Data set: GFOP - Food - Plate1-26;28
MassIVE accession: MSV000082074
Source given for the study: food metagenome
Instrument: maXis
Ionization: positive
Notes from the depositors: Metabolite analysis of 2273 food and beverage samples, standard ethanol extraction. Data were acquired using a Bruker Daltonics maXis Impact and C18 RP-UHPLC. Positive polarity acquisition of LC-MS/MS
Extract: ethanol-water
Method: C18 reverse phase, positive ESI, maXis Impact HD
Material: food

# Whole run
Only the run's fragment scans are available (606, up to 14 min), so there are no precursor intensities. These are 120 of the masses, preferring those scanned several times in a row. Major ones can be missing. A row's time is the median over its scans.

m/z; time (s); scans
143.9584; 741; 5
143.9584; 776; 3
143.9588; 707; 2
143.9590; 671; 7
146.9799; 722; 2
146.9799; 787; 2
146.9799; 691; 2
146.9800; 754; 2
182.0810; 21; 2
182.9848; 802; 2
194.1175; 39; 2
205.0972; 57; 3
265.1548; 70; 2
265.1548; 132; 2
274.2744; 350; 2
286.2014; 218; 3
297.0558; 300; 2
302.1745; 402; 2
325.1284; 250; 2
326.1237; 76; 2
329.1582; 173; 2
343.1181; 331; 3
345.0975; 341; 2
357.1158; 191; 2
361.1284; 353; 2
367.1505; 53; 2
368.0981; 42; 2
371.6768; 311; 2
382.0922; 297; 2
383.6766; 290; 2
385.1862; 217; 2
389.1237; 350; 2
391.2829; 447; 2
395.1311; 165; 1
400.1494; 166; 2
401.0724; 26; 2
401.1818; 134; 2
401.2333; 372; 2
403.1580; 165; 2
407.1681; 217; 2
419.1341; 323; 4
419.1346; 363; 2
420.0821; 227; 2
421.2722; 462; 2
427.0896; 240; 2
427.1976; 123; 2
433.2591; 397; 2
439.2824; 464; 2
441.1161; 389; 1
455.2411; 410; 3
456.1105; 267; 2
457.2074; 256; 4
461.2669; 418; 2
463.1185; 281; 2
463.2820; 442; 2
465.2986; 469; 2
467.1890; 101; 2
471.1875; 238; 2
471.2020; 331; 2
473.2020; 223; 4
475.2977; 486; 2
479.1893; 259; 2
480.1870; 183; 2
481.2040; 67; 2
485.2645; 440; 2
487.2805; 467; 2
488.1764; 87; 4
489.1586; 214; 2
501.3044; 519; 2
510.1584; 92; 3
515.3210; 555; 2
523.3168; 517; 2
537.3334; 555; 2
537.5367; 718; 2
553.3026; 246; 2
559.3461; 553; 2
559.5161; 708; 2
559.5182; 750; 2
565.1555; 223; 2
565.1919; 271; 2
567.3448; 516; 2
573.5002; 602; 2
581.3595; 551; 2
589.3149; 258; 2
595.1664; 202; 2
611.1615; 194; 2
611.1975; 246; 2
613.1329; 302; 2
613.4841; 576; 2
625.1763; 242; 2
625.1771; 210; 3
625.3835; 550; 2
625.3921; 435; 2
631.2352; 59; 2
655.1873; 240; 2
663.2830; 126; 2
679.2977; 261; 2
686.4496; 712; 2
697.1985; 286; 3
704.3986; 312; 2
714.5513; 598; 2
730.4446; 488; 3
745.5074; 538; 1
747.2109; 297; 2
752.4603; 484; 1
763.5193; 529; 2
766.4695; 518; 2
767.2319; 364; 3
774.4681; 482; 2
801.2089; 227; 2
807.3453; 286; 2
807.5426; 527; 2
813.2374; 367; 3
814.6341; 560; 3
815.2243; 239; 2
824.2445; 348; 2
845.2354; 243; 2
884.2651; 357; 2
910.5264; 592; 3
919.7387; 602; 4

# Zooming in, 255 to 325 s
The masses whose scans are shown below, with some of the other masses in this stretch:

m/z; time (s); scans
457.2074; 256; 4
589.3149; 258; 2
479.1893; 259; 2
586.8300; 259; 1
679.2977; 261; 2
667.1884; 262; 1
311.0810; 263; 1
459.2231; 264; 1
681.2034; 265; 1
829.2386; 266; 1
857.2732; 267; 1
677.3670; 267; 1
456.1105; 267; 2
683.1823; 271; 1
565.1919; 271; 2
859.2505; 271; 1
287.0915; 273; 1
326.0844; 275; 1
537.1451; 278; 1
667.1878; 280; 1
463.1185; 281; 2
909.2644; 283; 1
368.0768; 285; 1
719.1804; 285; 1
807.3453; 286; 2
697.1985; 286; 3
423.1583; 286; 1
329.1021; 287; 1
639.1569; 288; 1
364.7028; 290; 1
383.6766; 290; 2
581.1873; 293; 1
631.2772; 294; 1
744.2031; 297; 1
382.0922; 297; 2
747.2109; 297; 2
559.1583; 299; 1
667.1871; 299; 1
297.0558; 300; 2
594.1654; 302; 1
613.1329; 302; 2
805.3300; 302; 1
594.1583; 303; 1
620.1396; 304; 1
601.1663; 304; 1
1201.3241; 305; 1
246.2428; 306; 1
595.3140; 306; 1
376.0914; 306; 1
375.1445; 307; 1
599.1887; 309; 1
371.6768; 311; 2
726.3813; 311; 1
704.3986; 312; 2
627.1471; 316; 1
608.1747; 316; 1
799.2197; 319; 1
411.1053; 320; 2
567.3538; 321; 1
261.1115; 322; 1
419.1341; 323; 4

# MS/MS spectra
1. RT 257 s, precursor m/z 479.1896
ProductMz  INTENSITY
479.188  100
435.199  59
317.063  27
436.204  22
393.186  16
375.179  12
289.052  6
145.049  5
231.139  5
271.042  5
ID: Ion C22H32NaO10+, likely [M+Na]+ of C22H32O10; structure open.
Structure candidates for C22H32O10 [M+Na]+, most likely first: 0.16 CC1=CC(=O)CC(C)(C)C1C=CC(C)OC1OC(COC(=O)CC(=O)O)C(O)C(O)C1O (in silico); 0.84 other
Peak assignments: 479.188 precursor; 435.199 C21H32NaO8+; 393.186 C19H30NaO7+; 317.063 C14H14NaO7+; 289.052 C9H14NaO9+; 271.042 C9H12NaO8+; 145.049 C6H9O4+

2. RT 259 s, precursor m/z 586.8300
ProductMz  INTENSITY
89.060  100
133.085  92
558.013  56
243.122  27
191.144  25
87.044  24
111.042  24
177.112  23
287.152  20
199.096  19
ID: Small ions: 89.060 C4H9O2+, 87.044 C4H7O2+. Commonly read as 89.060 (polyethylene glycol unit), though other structures fit. No formula scored well. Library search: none.

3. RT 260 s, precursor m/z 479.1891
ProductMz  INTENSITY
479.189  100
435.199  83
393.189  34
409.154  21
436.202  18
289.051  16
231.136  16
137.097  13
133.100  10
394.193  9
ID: Ion C22H32NaO10+, likely [M+Na]+ of C22H32O10; structure open.
Structure candidates for C22H32O10 [M+Na]+, most likely first: 0.19 CC1=CC(=O)CC(C)(C)C1C=CC(C)OC1OC(COC(=O)CC(=O)O)C(O)C(O)C1O (in silico); 0.81 other
Peak assignments: 479.189 precursor; 435.199 C21H32NaO8+; 393.189 C19H30NaO7+; 231.136 C13H20NaO2+; 137.097 C9H13O+; 133.100 C10H13+

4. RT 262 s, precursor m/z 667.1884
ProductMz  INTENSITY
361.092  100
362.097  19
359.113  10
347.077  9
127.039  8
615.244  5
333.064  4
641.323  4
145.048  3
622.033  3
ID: Ion C30H35O17+, likely [M+H]+ of C30H34O17; structure open.
Structure candidates for C30H34O17 [M+H]+, most likely first: 0.13 COc1cc(-c2cc(=O)c3c(O)c(OC)c(OC4OC(COC(=O)CC(C)(O)CC(=O)O)C(O)C(O)C4O)c(OC)c3o2)ccc1O; 0.09 COc1cc(-c2cc(=O)c3c(O)c(OC)c(O)c(OC)c3o2)ccc1OC1OC(COC(=O)CC(C)(O)CC(=O)O)C(O)C(O)C1O; 0.07 COc1cc(-c2cc(=O)c3c(O)c(OC)c(OC4OC(COC(=O)CC(C)(O)CC(=O)O)C(O)C(O)C4O)cc3o2)cc(OC)c1O (in silico); 0.71 other
Peak assignments: 361.092 C18H17O8+; 359.113 C19H19O7+; 347.077 C17H15O8+; 127.039 C6H7O3+

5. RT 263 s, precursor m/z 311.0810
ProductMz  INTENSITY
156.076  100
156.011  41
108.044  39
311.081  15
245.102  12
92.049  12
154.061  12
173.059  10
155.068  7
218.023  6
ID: [M+H]+ of C12H14N4O4S, probably Sulfadimethoxine, COc1cc(NS(=O)(=O)c2ccc(N)cc2)nc(OC)n1. Class: Benzene and substituted derivatives.
Structure candidates for C12H14N4O4S [M+H]+, most likely first: 0.79 Sulfadimethoxine, COc1cc(NS(=O)(=O)c2ccc(N)cc2)nc(OC)n1; 0.09 sulphamoprine, COc1cc(OC)nc(NS(=O)(=O)c2ccc(N)cc2)n1; 0.05 Sulfadoxine, COc1ncnc(NS(=O)(=O)c2ccc(N)cc2)c1OC; 0.07 other
Peak assignments: 311.081 precursor; 245.102 C12H13N4O2+; 218.023 C6H8N3O4S+ (piece *S(=O)(=O)Nc1cc(OC)nc(OC)n1); 156.076 C6H10N3O2+ (piece *Nc1cc(OC)nc(OC)n1); 156.011 C6H6NO2S+ (piece *S(=O)(=O)c1ccc(N)cc1); 154.061 C6H8N3O2+ (piece *Nc1cc(OC)nc(OC)n1); 108.044 C6H6NO+; 92.049 C6H6N+ (piece *c1ccc(N)cc1)

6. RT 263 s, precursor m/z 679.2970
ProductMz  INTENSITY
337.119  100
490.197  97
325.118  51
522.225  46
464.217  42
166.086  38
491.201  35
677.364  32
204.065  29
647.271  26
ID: Tentatively Hv-NCC-1, COC(=O)C1C(=O)c2c([nH]c(Cc3[nH]c(C=O)c(C)c3CCO)c2C)C1c1[nH]c(CC2NC(=O)C(C(O)CO)=C2C)c(C)c1CCC(=O)O (C35H42N4O10, [M+H]+). Class: Tetrapyrroles and derivatives.
Structure candidates for C35H42N4O10 [M+H]+, most likely first: 0.67 Hv-NCC-1, COC(=O)C1C(=O)c2c([nH]c(Cc3[nH]c(C=O)c(C)c3CCO)c2C)C1c1[nH]c(CC2NC(=O)C(C(O)CO)=C2C)c(C)c1CCC(=O)O; 0.33 other
Peak assignments: 647.271 C34H39N4O9+; 490.197 C27H28N3O6+; 464.217 C26H30N3O5+; 337.119 C19H17N2O4+; 325.118 C18H17N2O4+; 204.065 C11H10NO3+; 166.086 C9H12NO2+

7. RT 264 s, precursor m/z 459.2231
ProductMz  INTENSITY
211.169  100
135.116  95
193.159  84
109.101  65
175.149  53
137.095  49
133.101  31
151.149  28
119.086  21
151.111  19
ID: Tentatively CC1=CC(=O)CC(C)(C)C1CCC(C)OC1OC(COC(=O)CC(=O)O)C(O)C(O)C1O or a related isomer (C22H34O10, [M+H]+).
Peak assignments: 211.169 C13H23O2+; 193.159 C13H21O+; 151.149 C11H19+; 151.111 C10H15O+; 137.095 C9H13O+; 135.116 C10H15+; 133.101 C10H13+; 119.086 C9H11+; 109.101 C8H13+

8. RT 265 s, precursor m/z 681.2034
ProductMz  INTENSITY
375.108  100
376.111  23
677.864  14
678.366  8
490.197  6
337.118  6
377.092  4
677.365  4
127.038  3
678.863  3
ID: Ion C31H37O17+, likely [M+H]+ of C31H36O17; structure open.
Peak assignments: 377.092 C11H21O14+; 375.108 C19H19O8+

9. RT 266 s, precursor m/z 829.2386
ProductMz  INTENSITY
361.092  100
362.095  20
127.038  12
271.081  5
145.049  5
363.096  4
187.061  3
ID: Ion formula C36H45O22+; adduct and structure open.
Peak assignments: 361.092 C18H17O8+; 271.081 C12H15O7+; 145.049 C6H9O4+; 127.038 C6H7O3+

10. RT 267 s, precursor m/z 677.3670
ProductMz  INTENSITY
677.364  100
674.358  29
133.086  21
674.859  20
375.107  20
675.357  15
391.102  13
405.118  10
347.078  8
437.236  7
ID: Small ions: 133.086 C6H13O3+. Commonly read as 133.086 (polyethylene glycol unit), though other structures fit. No formula scored well. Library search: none.

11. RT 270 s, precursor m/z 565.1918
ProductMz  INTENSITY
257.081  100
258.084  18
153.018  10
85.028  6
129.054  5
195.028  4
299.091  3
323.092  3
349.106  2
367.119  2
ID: Tentatively CC1OC(OCC2OC(Oc3cc(O)c4c(c3)OC(c3ccccc3)CC4=O)C(O)C(O)C2O)C(O)C(O)C1O or a related isomer (C27H32O13, [M+H]+). Class: Flavonoids.
Structure candidates for C27H32O13 [M+H]+, most likely first: 0.24 CC1OC(OCC2OC(Oc3cc(O)c4c(c3)OC(c3ccccc3)CC4=O)C(O)C(O)C2O)C(O)C(O)C1O; 0.17 Pinocembrin 7-rhamnosylglucoside, CC1OC(OC2C(Oc3cc(O)c4c(c3)OC(c3ccccc3)CC4=O)OC(CO)C(O)C2O)C(O)C(O)C1O; 0.04 CC1OC(OC2C(O)C(CO)OC(Oc3cc(O)c4c(c3)OC(c3ccccc3)CC4=O)C2O)C(O)C(O)C1O; 0.55 other
Peak assignments: 257.081 C15H13O4+; 153.018 C7H5O4+; 129.054 C6H9O3+; 85.028 C4H5O2+

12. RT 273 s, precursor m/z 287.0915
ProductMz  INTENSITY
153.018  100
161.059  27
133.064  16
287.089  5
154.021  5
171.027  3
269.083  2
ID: Level 2: isosakuranetin | C16H14O5 | [M+H]+ | COc1ccc(C2CC(=O)c3c(O)cc(O)cc3O2)cc1. Class: Phenylpropanoids and polyketides > Flavonoids.
Peak assignments: 287.089 precursor; 161.059 C10H9O2+; 153.018 C7H5O4+; 133.064 C9H9O+

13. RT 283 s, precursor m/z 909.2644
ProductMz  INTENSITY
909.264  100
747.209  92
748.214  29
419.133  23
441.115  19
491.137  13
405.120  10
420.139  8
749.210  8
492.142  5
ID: Tentatively COc1ccc(-c2oc3c(OC)c(OC)c(OC)c(OC)c3c(=O)c2OC2OC(COC(=O)CC(C)(O)CC(=O)OC3OC(CO)C(O)C(O)C3O)C(O)C(O)C2O)cc1OC or a related isomer (C39H50O23, [M+Na]+).
Structure candidates for C39H50O23 [M+Na]+, most likely first: 0.19 COc1ccc(-c2oc3c(OC)c(OC)c(OC)c(OC)c3c(=O)c2OC2OC(COC(=O)CC(C)(O)CC(=O)OC3OC(CO)C(O)C(O)C3O)C(O)C(O)C2O)cc1OC; 0.81 other
Peak assignments: 909.264 precursor; 747.209 C33H40NaO18+; 491.137 C18H28NaO14+; 441.115 C21H22NaO9+; 419.133 C21H23O9+

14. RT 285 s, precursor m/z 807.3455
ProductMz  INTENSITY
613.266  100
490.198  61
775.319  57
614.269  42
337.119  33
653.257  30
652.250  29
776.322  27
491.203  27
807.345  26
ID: Ion C41H51N4O13+, likely [M+H]+ of C41H50N4O13; structure open. Class: Tetrapyrroles and derivatives.
Structure candidates for C41H50N4O13 [M+H]+, most likely first: 0.50 C=CC1=C(C)C(Cc2[nH]c(C3c4[nH]c(Cc5[nH]c(C=O)c(C)c5CCOC5OC(CO)C(O)C(O)C5O)c(C)c4C(=O)C3C(=O)OC)c(CCC(=O)O)c2C)NC1=O; 0.50 other
Peak assignments: 807.345 precursor; 775.319 C40H47N4O12+; 653.257 C35H41O12+; 652.250 C33H38N3O11+; 490.198 C27H28N3O6+

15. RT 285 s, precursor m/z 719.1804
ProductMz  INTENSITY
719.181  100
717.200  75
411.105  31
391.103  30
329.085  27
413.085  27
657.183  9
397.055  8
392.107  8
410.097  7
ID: Ion formula C31H36NaO18+; adduct and structure open.
Peak assignments: 719.181 precursor; 411.105 C20H20NaO8+; 397.055 C20H13O9+; 391.103 C19H19O9+; 329.085 C12H18NaO9+

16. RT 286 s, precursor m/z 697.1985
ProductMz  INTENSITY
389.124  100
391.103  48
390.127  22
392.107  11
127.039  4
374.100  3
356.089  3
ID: Tentatively COc1cc(-c2oc3c(OC)c(O)c(OC)c(OC)c3c(=O)c2OC2OC(COC(=O)CC(C)(O)CC(=O)O)C(O)C(O)C2O)ccc1O or a related isomer (C31H36O18, [M+H]+).
Structure candidates for C31H36O18 [M+H]+, most likely first: 0.17 COc1cc(-c2oc3c(OC)c(O)c(OC)c(OC)c3c(=O)c2OC2OC(COC(=O)CC(C)(O)CC(=O)O)C(O)C(O)C2O)ccc1O; 0.83 other
Peak assignments: 391.103 C19H19O9+; 389.124 C20H21O8+

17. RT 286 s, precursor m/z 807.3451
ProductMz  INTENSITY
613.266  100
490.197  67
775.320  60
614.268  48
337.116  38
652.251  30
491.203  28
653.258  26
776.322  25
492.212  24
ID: Ion C41H51N4O13+, likely [M+H]+ of C41H50N4O13; structure open. Class: Tetrapyrroles and derivatives.
Structure candidates for C41H50N4O13 [M+H]+, most likely first: 0.50 C=CC1=C(C)C(Cc2[nH]c(C3c4[nH]c(Cc5[nH]c(C=O)c(C)c5CCOC5OC(CO)C(O)C(O)C5O)c(C)c4C(=O)C3C(=O)OC)c(CCC(=O)O)c2C)NC1=O; 0.50 other
Peak assignments: 775.320 C40H47N4O12+; 653.258 C35H41O12+; 492.212 C27H30N3O6+; 490.197 C27H28N3O6+; 337.116 C16H19NO7+•

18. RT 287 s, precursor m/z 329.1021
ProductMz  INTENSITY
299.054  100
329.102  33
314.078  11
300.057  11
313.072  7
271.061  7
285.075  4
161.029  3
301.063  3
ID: Ion C18H17O6+, likely [M+H]+ of C18H16O6; structure open. Class: Flavonoids.
Structure candidates for C18H16O6 [M+H]+, most likely first: 0.20 COc1cc(OC)c2c(=O)cc(-c3ccc(O)cc3)oc2c1OC (in silico); 0.03 2-(4-hydroxyphenyl)-6,7,8-trimethoxychromen-4-one, COc1cc2c(=O)cc(-c3ccc(O)cc3)oc2c(OC)c1OC; 0.77 other
Peak assignments: 329.102 precursor; 314.078 C17H14O6+•; 299.054 C16H11O6+; 271.061 C15H11O5+

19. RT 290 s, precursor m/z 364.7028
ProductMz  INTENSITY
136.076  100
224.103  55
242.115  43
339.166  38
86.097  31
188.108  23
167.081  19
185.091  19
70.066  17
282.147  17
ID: Small ions: 86.097 C5H12N+. Commonly read as 86.097 (leucine or isoleucine immonium), though other structures fit. No formula scored well. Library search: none.

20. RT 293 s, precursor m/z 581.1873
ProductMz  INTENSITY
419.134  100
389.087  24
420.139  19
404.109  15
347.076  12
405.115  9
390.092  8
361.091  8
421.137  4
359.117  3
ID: Tentatively COc1ccc(-c2oc3c(OC)c(OC)c(OC)c(OC)c3c(=O)c2OC2OC(CO)C(O)C(O)C2O)cc1OC or a related isomer (C27H32O14, [M+H]+).
Structure candidates for C27H32O14 [M+H]+, most likely first: 0.11 COc1ccc(-c2oc3c(OC)c(OC)c(OC)c(OC)c3c(=O)c2OC2OC(CO)C(O)C(O)C2O)cc1OC; 0.89 other
Peak assignments: 419.134 C21H23O9+; 404.109 C20H20O9+•; 389.087 C19H17O9+; 361.091 C18H17O8+; 347.076 C17H15O8+

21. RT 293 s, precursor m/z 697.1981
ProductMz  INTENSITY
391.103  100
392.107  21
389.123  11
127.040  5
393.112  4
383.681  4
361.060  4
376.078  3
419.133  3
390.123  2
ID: Ion C31H37O18+, likely [M+H]+ of C31H36O18; structure open.
Structure candidates for C31H36O18 [M+H]+, most likely first: 0.26 COc1cc(-c2oc3c(OC)c(O)c(OC)c(OC)c3c(=O)c2OC2OC(COC(=O)CC(C)(O)CC(=O)O)C(O)C(O)C2O)ccc1O; 0.74 other
Peak assignments: 391.103 C19H19O9+; 389.123 C20H21O8+

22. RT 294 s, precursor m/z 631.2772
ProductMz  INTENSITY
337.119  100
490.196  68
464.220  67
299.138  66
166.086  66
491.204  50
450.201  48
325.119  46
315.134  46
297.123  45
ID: Tentatively Brassica napus non-fluorescent chlorophyll catabolite 3, C=CC1=C(C)C(Cc2[nH]c(C3c4[nH]c(Cc5[nH]c(C=O)c(C)c5CCO)c(C)c4C(=O)C3C(=O)O)c(CCC(=O)O)c2C)NC1=O or a related isomer (C34H38N4O8, [M+H]+). Class: Tetrapyrroles and derivatives.
Structure candidates for C34H38N4O8 [M+H]+, most likely first: 0.42 Brassica napus non-fluorescent chlorophyll catabolite 3, C=CC1=C(C)C(Cc2[nH]c(C3c4[nH]c(Cc5[nH]c(C=O)c(C)c5CCO)c(C)c4C(=O)C3C(=O)O)c(CCC(=O)O)c2C)NC1=O; 0.58 other
Peak assignments: 490.196 C27H28N3O6+; 450.201 C25H28N3O5+; 337.119 C19H17N2O4+; 325.119 C18H17N2O4+; 315.134 C17H19N2O4+; 299.138 C17H19N2O3+; 297.123 C17H17N2O3+; 166.086 C9H12NO2+

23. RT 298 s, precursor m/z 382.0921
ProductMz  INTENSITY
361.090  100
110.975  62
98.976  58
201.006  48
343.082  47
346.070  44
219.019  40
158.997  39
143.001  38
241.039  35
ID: Mass differences fit 2 H2O to 346.070. No formula scored well. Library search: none.

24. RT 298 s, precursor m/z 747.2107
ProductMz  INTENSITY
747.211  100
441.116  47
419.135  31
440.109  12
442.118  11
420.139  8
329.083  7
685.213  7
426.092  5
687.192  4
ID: Tentatively Natsudaidain 3-(4-O-3-hydroxy-3-methylglutaroylglucoside), COc1ccc(-c2oc3c(OC)c(OC)c(OC)c(OC)c3c(=O)c2OC2OC(CO)C(OC(=O)CC(C)(O)CC(=O)O)C(O)C2O)cc1OC or a related isomer (C33H40O18, [M+Na]+).
Structure candidates for C33H40O18 [M+Na]+, most likely first: 0.31 Natsudaidain 3-(4-O-3-hydroxy-3-methylglutaroylglucoside), COc1ccc(-c2oc3c(OC)c(OC)c(OC)c(OC)c3c(=O)c2OC2OC(CO)C(OC(=O)CC(C)(O)CC(=O)O)C(O)C2O)cc1OC; 0.27 COc1ccc(-c2oc3c(OC)c(OC)c(OC)c(OC)c3c(=O)c2OC2OC(COC(=O)CC(C)(O)CC(=O)O)C(O)C(O)C2O)cc1OC; 0.42 other
Peak assignments: 747.211 precursor; 687.192 C33H35O16+; 419.135 C21H23O9+; 329.083 C12H18NaO9+

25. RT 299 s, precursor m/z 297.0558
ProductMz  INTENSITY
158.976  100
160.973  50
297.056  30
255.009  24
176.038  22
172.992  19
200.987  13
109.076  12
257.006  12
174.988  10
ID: Level 2: imazalil | C14H14Cl2N2O | [M+H]+ | Clc1ccc(C(Cn2ccnc2)OCC=C)c(Cl)c1. (Benzenoids > Benzene and substituted derivatives).
Peak assignments: 297.056 precursor; 255.009 C11H9Cl2N2O+; 200.987 C9H7Cl2O+; 176.038 C11H9Cl+•; 172.992 C8H7Cl2+; 158.976 C7H5Cl2+; 109.076 C6H9N2+

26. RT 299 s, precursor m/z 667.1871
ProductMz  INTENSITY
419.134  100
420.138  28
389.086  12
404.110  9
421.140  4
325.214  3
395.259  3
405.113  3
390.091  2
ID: Ion C30H35O17+, likely [M+H]+ of C30H34O17; structure open. Class: Flavonoids.
Peak assignments: 419.134 C21H23O9+; 389.086 C19H17O9+

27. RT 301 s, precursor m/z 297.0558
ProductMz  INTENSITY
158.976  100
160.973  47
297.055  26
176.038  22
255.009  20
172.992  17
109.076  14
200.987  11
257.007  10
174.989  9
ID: C14H14Cl2N2O, seen as [M+H]+. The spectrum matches imazalil, C=CCOC(Cn1ccnc1)c1ccc(Cl)cc1Cl (MSI level 2).
Peak assignments: 297.055 precursor; 255.009 C11H9Cl2N2O+; 200.987 C9H7Cl2O+; 176.038 C11H9Cl+•; 172.992 C8H7Cl2+; 158.976 C7H5Cl2+; 109.076 C6H9N2+

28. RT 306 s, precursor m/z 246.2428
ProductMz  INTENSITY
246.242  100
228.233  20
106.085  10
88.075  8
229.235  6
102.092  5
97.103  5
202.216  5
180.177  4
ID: Ion formula C14H32NO2+; adduct and structure open. This scan alone may not settle the call.
Structure candidates, most likely first: 0.09 2-[decyl(2-hydroxyethyl)amino]ethanol, CCCCCCCCCCN(CCO)CCO as [M+H]+; 0.06 Myristic acid, CCCCCCCCCCCCCC(=O)O as [M+NH4]+; 0.85 other
Peak assignments: 246.242 precursor; 228.233 C14H30NO+; 202.216 C12H28NO+; 102.092 C5H12NO+; 88.075 C4H10NO+

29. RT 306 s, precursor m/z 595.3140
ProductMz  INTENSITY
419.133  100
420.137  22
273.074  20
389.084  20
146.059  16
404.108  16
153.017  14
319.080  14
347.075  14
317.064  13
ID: No formula scored well. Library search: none.

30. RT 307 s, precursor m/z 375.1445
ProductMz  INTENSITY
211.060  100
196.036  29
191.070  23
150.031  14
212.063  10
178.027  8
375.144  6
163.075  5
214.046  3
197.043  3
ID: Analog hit: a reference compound | COc1ccc(C=CC(=O)c2ccc(OC)cc2OC)c(OC)c1 | [M+H]+ | delta +46.0055 | +CH2O2. So [M+H]+ of C20H22O7. Treat the relationship as a lead only.
Peak assignments: 375.144 precursor; 211.060 C10H11O5+; 196.036 C9H8O5+•; 191.070 C11H11O3+; 163.075 C10H11O2+; 150.031 C8H6O3+•

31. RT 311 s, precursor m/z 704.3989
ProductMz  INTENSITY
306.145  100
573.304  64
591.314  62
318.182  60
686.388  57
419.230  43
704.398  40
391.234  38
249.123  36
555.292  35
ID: Ion C34H54N7O9+, likely [M+H]+ of C34H53N7O9; structure open. Class: Carboxylic acids and derivatives.
Peak assignments: 704.398 precursor; 686.388 C34H52N7O8+; 591.314 C28H43N6O8+; 555.292 C28H39N6O6+; 391.234 C20H31N4O4+; 318.182 C17H24N3O3+; 249.123 C13H17N2O3+

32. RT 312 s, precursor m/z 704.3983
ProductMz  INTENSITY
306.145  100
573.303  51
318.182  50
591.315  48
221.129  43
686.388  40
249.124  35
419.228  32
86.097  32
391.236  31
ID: Ion C34H54N7O9+, likely [M+H]+ of C34H53N7O9; structure open. Class: Carboxylic acids and derivatives.
Peak assignments: 686.388 C34H52N7O8+; 318.182 C17H24N3O3+; 249.124 C13H17N2O3+; 221.129 C12H17N2O2+; 86.097 C5H12N+

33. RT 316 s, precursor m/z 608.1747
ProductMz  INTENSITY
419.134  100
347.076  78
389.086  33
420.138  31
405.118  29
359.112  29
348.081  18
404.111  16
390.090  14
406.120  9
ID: Candidate ion formulas, none certain: C29H31NNaO12+, score 0.14. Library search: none.

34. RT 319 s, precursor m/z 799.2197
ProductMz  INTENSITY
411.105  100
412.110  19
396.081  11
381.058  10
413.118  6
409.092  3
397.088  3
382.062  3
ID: Ion formula C40H40NaO16+; adduct and structure open. Class: Flavonoids.
Peak assignments: 413.118 C29H17O3+; 411.105 C20H20NaO8+; 396.081 C19H17NaO8+•; 381.058 C18H14NaO8+

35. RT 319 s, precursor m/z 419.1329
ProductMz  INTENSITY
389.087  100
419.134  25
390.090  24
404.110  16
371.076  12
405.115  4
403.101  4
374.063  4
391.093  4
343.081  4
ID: Ion formula C21H23O9+; adduct and structure open. Class: Flavonoids.
Peak assignments: 419.134 precursor; 404.110 C20H20O9+•; 403.101 C20H19O9+; 389.087 C19H17O9+; 371.076 C19H15O8+

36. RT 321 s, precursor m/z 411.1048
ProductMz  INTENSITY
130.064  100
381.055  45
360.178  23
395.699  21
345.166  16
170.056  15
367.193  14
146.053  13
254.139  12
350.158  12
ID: Ion formula C20H20NaO8+; adduct and structure open. This scan alone may not settle the call.

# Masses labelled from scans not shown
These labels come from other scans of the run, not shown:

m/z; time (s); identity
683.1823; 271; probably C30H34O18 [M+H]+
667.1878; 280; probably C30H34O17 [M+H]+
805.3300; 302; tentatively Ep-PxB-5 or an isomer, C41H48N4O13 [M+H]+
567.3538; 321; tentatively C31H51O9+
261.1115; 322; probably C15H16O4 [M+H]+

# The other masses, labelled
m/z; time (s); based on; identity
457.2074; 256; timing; probably [M+H]+ of the molecule that gives 479.1893 (C22H32O10)
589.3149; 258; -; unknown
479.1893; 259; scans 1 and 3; probably C22H32O10 [M+Na]+
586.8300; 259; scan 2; unknown
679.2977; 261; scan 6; tentatively Hv-NCC-1, C35H42N4O10 [M+H]+
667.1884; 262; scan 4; probably C30H34O17 [M+H]+
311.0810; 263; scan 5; likely Sulfadimethoxine, C12H14N4O4S [M+H]+, often an added standard
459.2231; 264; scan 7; tentatively CC1=CC(=O)CC(C)(C)C1CCC(C)OC1OC(COC(=O)CC(=O)O)C(O)C(O)C1O or an isomer, C22H34O10 [M+H]+
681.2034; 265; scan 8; probably C31H36O17 [M+H]+
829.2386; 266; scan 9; C36H45O22+
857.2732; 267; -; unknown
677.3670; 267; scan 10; unknown
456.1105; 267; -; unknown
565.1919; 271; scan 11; tentatively CC1OC(OCC2OC(Oc3cc(O)c4c(c3)OC(c3ccccc3)CC4=O)C(O)C(O)C2O)C(O)C(O)C1O or an isomer, C27H32O13 [M+H]+
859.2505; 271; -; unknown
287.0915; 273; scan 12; putatively isosakuranetin, C16H14O5 [M+H]+
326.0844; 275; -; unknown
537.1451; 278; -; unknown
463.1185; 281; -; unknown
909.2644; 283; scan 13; tentatively COc1ccc(-c2oc3c(OC)c(OC)c(OC)c(OC)c3c(=O)c2OC2OC(COC(=O)CC(C)(O)CC(=O)OC3OC(CO)C(O)C(O)C3O)C(O)C(O)C2O)cc1OC or an isomer, C39H50O23 [M+Na]+
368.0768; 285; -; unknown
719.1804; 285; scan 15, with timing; probably [M+Na]+ of the molecule that gives 697.1985 (C31H36O18)
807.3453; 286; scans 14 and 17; probably C41H50N4O13 [M+H]+
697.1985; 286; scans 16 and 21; tentatively COc1cc(-c2oc3c(OC)c(O)c(OC)c(OC)c3c(=O)c2OC2OC(COC(=O)CC(C)(O)CC(=O)O)C(O)C(O)C2O)ccc1O or an isomer, C31H36O18 [M+H]+
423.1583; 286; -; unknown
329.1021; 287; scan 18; probably C18H16O6 [M+H]+
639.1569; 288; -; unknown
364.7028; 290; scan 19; unknown
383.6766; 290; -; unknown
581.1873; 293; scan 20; tentatively COc1ccc(-c2oc3c(OC)c(OC)c(OC)c(OC)c3c(=O)c2OC2OC(CO)C(O)C(O)C2O)cc1OC or an isomer, C27H32O14 [M+H]+
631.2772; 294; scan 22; tentatively Brassica napus non-fluorescent chlorophyll catabolite 3 or an isomer, C34H38N4O8 [M+H]+
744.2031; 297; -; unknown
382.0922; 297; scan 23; unknown
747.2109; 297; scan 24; tentatively Natsudaidain 3-(4-O-3-hydroxy-3-methylglutaroylglucoside) or an isomer, C33H40O18 [M+Na]+
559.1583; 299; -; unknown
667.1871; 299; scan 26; probably C30H34O17 [M+H]+
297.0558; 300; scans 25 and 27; putatively imazalil, C14H14Cl2N2O [M+H]+
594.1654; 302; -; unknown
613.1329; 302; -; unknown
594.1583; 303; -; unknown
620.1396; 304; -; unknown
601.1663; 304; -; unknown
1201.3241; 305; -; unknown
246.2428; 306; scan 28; probably C14H32NO2+
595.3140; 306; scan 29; unknown
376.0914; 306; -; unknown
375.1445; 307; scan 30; probably C20H22O7 [M+H]+
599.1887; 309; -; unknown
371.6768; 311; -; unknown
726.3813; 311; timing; probably [M+Na]+ of the molecule that gives 704.3986 (C34H53N7O9)
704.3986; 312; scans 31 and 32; probably C34H53N7O9 [M+H]+
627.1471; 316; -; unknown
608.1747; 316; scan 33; unknown
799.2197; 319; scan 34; C40H40NaO16+
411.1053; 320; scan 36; probably C20H20NaO8+
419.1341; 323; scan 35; C21H23O9+

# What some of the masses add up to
- At 259 s, 2 masses probably come from one molecule, C22H32O10: 479.1893 [M+Na]+ and 457.2074 [M+H]+.
- At 286 s, 2 masses probably come from one molecule, tentatively COc1cc(-c2oc3c(OC)c(O)c(OC)c(OC)c3c(=O)c2OC2OC(COC(=O)CC(C)(O)CC(=O)O)C(O)C(O)C2O)ccc1O or an isomer (C31H36O18): 697.1985 [M+H]+ and 719.1804 [M+Na]+.
- At 312 s, 2 masses probably come from one molecule, C34H53N7O9: 704.3986 [M+H]+ and 726.3813 [M+Na]+.